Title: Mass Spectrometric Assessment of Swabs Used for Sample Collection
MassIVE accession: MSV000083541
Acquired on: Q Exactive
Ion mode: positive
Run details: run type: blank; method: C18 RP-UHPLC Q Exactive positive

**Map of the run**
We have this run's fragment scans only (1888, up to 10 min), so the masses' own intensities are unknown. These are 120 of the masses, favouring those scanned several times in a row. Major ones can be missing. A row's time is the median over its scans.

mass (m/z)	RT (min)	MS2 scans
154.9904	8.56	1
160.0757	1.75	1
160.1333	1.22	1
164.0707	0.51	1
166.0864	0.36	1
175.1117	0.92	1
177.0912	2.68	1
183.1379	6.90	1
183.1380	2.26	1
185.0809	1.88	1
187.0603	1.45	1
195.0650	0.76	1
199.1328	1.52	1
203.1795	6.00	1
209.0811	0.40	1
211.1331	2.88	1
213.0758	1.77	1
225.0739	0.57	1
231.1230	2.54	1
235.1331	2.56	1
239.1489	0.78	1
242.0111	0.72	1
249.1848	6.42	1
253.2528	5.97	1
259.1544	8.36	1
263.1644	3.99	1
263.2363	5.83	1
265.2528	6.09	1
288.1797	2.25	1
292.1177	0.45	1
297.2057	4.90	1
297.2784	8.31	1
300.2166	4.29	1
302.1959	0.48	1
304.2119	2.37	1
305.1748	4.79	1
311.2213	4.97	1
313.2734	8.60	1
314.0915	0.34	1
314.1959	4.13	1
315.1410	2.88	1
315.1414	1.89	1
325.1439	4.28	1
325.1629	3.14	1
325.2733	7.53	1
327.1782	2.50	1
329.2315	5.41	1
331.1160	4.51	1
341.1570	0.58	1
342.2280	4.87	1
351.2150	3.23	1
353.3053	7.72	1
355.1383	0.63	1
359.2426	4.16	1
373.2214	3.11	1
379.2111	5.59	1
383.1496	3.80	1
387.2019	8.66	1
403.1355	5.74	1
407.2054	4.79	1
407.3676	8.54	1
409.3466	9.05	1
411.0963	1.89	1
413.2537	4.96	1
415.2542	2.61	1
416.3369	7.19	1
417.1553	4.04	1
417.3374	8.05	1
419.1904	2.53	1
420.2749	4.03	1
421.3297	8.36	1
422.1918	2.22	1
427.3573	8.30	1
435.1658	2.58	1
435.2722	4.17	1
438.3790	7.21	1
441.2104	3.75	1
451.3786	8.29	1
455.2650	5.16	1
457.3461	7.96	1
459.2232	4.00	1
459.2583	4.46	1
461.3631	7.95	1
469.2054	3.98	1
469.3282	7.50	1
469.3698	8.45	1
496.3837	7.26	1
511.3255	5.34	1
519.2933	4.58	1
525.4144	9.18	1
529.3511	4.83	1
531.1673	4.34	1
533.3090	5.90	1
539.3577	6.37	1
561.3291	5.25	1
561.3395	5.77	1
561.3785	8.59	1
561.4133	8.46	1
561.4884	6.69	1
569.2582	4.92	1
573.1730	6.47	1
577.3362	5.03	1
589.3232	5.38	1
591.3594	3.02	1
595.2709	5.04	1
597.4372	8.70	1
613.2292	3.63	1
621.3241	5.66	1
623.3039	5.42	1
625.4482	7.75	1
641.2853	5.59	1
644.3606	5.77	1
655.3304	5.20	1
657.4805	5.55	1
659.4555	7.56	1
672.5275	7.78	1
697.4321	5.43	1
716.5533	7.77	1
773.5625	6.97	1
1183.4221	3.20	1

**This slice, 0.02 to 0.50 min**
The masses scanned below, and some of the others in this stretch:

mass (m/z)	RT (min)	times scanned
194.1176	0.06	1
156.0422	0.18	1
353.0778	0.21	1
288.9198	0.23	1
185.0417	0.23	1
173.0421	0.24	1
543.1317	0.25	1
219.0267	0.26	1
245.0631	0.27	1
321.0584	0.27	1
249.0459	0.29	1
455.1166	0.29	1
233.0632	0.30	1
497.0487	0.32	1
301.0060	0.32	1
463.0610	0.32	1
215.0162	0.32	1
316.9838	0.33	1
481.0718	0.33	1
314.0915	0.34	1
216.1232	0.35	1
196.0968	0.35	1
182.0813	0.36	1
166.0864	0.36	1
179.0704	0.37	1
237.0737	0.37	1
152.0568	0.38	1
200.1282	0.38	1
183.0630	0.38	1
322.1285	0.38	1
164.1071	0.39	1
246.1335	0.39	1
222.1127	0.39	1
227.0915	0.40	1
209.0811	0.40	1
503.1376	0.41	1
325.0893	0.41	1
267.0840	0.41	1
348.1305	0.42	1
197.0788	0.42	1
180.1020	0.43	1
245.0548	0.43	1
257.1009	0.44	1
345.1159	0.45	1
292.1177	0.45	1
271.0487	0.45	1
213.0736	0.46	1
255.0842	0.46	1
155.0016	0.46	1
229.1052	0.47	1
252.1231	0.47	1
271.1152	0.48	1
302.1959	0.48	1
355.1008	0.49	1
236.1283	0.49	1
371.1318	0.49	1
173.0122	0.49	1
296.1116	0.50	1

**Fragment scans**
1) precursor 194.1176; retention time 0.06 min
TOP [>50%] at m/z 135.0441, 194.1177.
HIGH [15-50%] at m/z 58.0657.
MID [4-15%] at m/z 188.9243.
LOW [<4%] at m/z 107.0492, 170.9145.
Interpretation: [M]+ of C11H16NO2; a weak lead is (4-carboxyphenyl)methyl-trimethylazanium, C[N+](C)(C)Cc1ccc(C(=O)O)cc1 or something close to it. Estimated probability 0.52.
Structure candidates for C11H16NO2 [M]+, most likely first: (4-carboxyphenyl)methyl-trimethylazanium, C[N+](C)(C)Cc1ccc(C(=O)O)cc1, p=0.34 | (3-carboxyphenyl)methyl-trimethylazanium, C[N+](C)(C)Cc1cccc(C(=O)O)c1, p=0.06 | something else, p=0.60
Assigned peaks: 58.0657 C3H8N+ | 107.0492 C7H7O+ | 135.0441 C8H7O2+ | 194.1177 C11H16NO2+ (precursor)

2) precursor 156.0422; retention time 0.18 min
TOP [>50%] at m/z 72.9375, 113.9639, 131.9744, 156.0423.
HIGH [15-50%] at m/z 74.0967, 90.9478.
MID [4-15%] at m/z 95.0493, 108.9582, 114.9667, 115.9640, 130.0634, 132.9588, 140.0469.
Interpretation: Fragments with one fitting formula: 95.0493 C6H7O+.

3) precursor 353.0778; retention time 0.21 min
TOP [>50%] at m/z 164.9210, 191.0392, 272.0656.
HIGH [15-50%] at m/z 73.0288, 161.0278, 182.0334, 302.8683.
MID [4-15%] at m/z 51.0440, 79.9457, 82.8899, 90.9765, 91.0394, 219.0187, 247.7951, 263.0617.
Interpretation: Fragments with one fitting formula: 91.0394 C3H7O3+, 73.0288 C3H5O2+.

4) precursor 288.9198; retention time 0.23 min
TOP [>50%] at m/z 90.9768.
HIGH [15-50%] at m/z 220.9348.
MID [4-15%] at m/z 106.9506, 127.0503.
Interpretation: Reads as inorganic or metal-containing ion. Estimated probability 0.80.

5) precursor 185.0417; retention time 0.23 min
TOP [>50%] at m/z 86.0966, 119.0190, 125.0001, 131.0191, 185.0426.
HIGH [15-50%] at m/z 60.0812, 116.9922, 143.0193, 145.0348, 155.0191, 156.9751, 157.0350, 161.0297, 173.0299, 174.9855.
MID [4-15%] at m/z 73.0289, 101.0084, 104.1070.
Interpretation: Fragments with one fitting formula: 73.0289 C3H5O2+.

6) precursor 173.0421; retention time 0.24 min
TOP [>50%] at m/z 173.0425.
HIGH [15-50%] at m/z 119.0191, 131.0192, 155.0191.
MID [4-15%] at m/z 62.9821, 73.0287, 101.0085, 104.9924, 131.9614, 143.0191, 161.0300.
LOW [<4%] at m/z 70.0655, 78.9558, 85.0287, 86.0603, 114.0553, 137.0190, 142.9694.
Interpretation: Fragments with one fitting formula: 73.0287 C3H5O2+.

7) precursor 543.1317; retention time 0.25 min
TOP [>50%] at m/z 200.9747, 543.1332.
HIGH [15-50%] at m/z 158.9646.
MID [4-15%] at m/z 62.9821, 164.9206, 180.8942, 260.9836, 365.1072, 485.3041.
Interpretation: The ion is C21H28NaO15+. A better scan would help confirm this. Some main peaks are unassigned, so the spectrum may be mixed.

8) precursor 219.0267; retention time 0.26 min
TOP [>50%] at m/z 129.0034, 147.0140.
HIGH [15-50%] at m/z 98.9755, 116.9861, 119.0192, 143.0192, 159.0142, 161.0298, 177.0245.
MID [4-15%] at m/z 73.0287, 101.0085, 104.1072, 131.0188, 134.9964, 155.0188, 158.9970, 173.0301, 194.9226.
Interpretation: Fragments with one fitting formula: 73.0287 C3H5O2+.

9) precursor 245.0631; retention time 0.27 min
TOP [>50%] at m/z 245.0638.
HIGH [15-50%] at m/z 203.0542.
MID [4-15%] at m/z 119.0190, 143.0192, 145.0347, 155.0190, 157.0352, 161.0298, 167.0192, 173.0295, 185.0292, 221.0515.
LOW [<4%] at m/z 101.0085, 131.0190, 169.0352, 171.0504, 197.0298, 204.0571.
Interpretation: Best ion formula, uncertain: C8H14NaO7+.

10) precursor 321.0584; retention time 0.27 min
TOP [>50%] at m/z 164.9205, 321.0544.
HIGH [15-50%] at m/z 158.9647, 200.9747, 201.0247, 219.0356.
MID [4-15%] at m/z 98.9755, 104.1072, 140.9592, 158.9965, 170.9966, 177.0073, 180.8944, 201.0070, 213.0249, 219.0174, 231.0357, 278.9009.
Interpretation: Reads as inorganic or metal-containing ion. Estimated probability 0.80.

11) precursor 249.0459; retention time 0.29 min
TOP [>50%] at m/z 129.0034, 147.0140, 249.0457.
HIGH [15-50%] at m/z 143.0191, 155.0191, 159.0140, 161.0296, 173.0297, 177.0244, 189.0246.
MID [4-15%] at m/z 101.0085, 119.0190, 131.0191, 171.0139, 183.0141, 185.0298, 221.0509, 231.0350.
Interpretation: Precursor loses CO to 221.0509, C2H4O2 to 189.0246.

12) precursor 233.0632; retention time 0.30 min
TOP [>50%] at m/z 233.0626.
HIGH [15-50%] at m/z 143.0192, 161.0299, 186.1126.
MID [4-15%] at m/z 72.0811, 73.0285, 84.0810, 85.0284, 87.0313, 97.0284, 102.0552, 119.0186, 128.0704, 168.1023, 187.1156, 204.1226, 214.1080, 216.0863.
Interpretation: Fragments with one fitting formula: 102.0552 C4H8NO2+, 73.0285 C3H5O2+.

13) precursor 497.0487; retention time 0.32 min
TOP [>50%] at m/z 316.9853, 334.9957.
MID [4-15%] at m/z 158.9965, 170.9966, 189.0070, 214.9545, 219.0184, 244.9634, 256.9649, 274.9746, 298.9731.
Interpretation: Likely iron adduct ion: FeC18H21N2O11+. Estimated probability 0.63.

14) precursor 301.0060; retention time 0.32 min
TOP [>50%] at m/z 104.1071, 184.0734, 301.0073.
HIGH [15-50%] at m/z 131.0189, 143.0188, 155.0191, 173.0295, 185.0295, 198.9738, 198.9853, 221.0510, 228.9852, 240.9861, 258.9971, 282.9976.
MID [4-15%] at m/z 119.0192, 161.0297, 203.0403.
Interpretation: Precursor loses C2H4O2 to 240.9861.

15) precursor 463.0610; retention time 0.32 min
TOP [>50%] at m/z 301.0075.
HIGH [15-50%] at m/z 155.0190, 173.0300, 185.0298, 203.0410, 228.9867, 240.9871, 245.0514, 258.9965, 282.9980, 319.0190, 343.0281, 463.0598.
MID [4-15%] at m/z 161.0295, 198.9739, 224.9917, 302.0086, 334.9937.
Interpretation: Precursor loses C6H10O5 to 301.0075, C6H12O6 to 282.9980.

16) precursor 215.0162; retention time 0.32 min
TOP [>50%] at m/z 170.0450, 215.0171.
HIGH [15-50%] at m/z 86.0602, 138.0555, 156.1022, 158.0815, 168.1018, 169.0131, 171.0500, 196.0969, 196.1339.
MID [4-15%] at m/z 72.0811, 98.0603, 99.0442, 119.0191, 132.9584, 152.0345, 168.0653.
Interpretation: Unknown.

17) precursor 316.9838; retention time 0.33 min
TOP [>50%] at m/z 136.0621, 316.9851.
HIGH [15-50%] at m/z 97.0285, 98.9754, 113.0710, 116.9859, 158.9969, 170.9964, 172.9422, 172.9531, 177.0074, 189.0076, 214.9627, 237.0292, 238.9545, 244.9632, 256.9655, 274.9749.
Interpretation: Reads as inorganic or metal-containing ion. Estimated probability 0.80.

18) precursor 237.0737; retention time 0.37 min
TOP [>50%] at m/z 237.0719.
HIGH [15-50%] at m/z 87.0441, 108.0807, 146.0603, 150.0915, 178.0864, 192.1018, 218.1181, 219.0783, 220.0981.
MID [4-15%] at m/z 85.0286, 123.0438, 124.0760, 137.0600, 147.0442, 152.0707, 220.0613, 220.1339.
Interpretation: Fragments with one fitting formula: 87.0441 C4H7O2+, 85.0286 C4H5O2+.

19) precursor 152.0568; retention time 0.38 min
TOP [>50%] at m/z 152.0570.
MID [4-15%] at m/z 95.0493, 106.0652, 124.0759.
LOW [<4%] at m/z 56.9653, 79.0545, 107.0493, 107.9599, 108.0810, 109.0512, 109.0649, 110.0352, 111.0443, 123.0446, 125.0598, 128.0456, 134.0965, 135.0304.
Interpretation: The ion is C5H6N5O+.

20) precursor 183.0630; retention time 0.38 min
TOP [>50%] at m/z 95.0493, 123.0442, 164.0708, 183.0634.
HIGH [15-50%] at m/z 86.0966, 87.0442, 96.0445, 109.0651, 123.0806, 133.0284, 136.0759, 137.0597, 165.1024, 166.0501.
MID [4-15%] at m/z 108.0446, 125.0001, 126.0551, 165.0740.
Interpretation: Fragments with one fitting formula: 126.0551 C6H8NO2+, 108.0446 C6H6NO+, 87.0442 C4H7O2+.

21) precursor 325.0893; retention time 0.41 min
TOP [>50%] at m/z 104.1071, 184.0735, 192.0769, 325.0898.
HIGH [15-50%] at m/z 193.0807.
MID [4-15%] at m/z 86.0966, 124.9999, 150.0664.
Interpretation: Fragments with one fitting formula: 104.1071 C5H14NO+, 86.0966 C5H12N+.

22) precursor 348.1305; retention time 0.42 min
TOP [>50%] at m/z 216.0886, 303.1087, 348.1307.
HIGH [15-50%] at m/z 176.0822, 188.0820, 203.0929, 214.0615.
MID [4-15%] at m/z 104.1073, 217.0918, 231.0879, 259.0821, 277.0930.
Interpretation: [M+H]+ of C15H17N5O5: Kinetin Riboside, OCC1OC(n2cnc3c(NCc4ccco4)ncnc32)C(O)C1O, or an isomer much like it. Estimated probability 0.91.
Structure candidates for C15H17N5O5 [M+H]+, most likely first: Kinetin Riboside, OCC1OC(n2cnc3c(NCc4ccco4)ncnc32)C(O)C1O, p=0.48 | CC#Cc1nc(N)c2c(C(N)=O)cn(C3OC(CO)C(O)C3O)c2n1, p=0.06 | something else, p=0.46
Assigned peaks: 176.0822 C9H10N3O+ | 188.0820 C10H10N3O+ | 203.0929 C10H11N4O+ | 214.0615 C11H8N3O2+ | 216.0886 C10H10N5O+ | 231.0879 C11H11N4O2+ | 259.0821 C12H11N4O3+ | 277.0930 C12H13N4O4+ | 303.1087 C14H15N4O4+ | 348.1307 C15H18N5O5+ (precursor)

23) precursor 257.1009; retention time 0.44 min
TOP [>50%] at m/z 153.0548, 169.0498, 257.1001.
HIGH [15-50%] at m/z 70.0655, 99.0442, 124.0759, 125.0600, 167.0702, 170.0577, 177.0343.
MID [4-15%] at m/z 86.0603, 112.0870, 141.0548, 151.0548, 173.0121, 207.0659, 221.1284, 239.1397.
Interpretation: Fragments with one fitting formula: 153.0548 C8H9O3+, 141.0548 C7H9O3+, 125.0600 C7H9O2+, 124.0759 C7H10NO+, 112.0870 C5H10N3+, 99.0442 C5H7O2+, 86.0603 C4H8NO+, 70.0655 C4H8N+.

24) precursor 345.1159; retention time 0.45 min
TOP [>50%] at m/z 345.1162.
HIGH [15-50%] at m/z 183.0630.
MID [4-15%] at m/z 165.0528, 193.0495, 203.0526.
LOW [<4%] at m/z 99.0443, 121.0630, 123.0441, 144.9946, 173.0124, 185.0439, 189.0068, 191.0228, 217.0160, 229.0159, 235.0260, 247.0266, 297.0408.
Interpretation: C13H22NaO9+; most likely C13H22O9 as [M+Na]+. No structure assigned. Estimated probability 0.80.
Assigned peaks: 99.0443 C5H7O2+ | 121.0630 C6H10NaO+ | 123.0441 C7H7O2+ | 165.0528 C7H10NaO3+ | 183.0630 C7H12NaO4+ | 185.0439 C8H9O5+ | 193.0495 C10H9O4+ | 203.0526 C6H12NaO6+ | 345.1162 C13H22NaO9+ (precursor)

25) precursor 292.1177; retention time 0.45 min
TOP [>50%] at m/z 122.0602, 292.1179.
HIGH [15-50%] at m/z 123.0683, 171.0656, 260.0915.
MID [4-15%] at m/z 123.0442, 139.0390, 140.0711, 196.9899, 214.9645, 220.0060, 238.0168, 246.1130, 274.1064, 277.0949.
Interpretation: The ion is C15H18NO5+. A better scan would help confirm this. Estimated probability 0.96.
Assigned peaks: 122.0602 C7H8NO+ | 123.0442 C7H7O2+ | 139.0390 C7H7O3+ | 140.0711 C7H10NO2+ | 171.0656 C8H11O4+ | 246.1130 C14H16NO3+ | 260.0915 C14H14NO4+ | 274.1064 C15H16NO4+ | 292.1179 C15H18NO5+ (precursor)

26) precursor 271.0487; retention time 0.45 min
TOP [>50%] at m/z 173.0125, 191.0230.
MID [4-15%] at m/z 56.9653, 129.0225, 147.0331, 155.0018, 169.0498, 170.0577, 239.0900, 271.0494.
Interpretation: Reads as metal adduct ion. Estimated probability 0.67.

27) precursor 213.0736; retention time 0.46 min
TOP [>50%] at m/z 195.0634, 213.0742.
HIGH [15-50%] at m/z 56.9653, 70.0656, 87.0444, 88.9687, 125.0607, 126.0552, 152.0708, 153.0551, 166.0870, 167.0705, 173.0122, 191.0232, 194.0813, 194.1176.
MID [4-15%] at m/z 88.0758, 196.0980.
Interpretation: Precursor loses H2O to 195.0634. Fragments with one fitting formula: 87.0444 C4H7O2+, 70.0656 C4H8N+.

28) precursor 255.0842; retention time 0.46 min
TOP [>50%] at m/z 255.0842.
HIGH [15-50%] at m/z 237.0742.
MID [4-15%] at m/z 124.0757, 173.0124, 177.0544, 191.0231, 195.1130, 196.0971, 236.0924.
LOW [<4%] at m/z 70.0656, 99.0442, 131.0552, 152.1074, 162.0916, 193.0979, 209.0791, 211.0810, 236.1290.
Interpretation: Precursor loses H2O to 237.0742, CH2O2 to 209.0791. Fragments with one fitting formula: 99.0442 C5H7O2+, 70.0656 C4H8N+.

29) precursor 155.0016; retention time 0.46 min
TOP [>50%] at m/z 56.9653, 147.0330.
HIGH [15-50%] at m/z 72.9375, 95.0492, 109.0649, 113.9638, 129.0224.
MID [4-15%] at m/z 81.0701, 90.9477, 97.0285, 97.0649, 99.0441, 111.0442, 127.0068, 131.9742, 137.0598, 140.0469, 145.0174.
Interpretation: Likely calcium adduct ion: CaC5H7O3+. Estimated probability 0.52.

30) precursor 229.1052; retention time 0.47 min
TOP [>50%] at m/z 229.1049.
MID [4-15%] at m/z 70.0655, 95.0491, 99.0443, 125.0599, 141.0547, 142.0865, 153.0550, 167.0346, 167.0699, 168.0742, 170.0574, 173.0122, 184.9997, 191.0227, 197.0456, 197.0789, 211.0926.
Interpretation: Precursor loses CH4O to 197.0789. Fragments with one fitting formula: 153.0550 C8H9O3+, 70.0655 C4H8N+.

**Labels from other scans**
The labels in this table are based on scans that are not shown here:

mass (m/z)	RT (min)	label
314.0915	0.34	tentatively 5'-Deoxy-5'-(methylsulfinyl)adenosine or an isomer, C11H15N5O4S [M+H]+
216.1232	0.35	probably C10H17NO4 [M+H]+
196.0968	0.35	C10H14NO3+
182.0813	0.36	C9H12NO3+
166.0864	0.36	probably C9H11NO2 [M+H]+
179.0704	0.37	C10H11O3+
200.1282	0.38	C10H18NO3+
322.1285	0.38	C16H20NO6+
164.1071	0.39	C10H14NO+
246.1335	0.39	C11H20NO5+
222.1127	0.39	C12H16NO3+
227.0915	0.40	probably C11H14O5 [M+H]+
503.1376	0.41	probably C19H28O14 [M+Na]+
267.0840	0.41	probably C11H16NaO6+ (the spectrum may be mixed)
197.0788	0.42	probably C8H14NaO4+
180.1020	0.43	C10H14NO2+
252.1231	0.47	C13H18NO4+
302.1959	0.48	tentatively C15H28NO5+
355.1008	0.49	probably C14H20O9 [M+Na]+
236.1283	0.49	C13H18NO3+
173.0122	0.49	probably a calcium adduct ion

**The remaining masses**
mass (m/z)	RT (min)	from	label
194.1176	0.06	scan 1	tentatively (4-carboxyphenyl)methyl-trimethylazanium or an isomer, C11H16NO2 [M]+, usually a lab contaminant
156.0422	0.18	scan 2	unknown
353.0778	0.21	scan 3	unknown
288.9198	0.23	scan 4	probably an inorganic or metal-containing ion
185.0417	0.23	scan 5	unknown
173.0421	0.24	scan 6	unknown
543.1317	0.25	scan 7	probably C21H28NaO15+ (the spectrum may be mixed)
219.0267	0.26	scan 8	unknown
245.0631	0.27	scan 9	tentatively C8H14NaO7+
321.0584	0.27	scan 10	probably an inorganic or metal-containing ion
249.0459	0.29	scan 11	unknown
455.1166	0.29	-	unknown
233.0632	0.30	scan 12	unknown
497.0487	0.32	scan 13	probably an iron adduct ion
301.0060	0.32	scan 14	unknown
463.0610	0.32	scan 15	unknown
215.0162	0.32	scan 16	unknown
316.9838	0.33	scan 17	probably an inorganic or metal-containing ion
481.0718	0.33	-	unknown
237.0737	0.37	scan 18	unknown
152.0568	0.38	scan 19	probably C5H6N5O+
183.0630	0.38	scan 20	unknown
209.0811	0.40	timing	probably [M+H-H2O]+ of the molecule that gives 227.0915 (C11H14O5)
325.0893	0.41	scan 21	unknown
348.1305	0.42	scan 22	Kinetin Riboside or an isomer, C15H17N5O5 [M+H]+
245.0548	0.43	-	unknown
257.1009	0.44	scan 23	unknown
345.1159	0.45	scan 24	probably C13H22O9 [M+Na]+
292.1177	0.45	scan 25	probably C15H18NO5+
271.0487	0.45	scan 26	probably a metal adduct ion
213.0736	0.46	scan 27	unknown
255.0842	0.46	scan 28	unknown
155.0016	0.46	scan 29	probably a calcium adduct ion
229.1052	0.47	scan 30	unknown
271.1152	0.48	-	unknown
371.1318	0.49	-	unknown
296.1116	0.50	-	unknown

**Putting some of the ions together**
- At 0.40 min, 2 masses probably come from one molecule, C11H14O5: 227.0915 [M+H]+ and 209.0811 [M+H-H2O]+.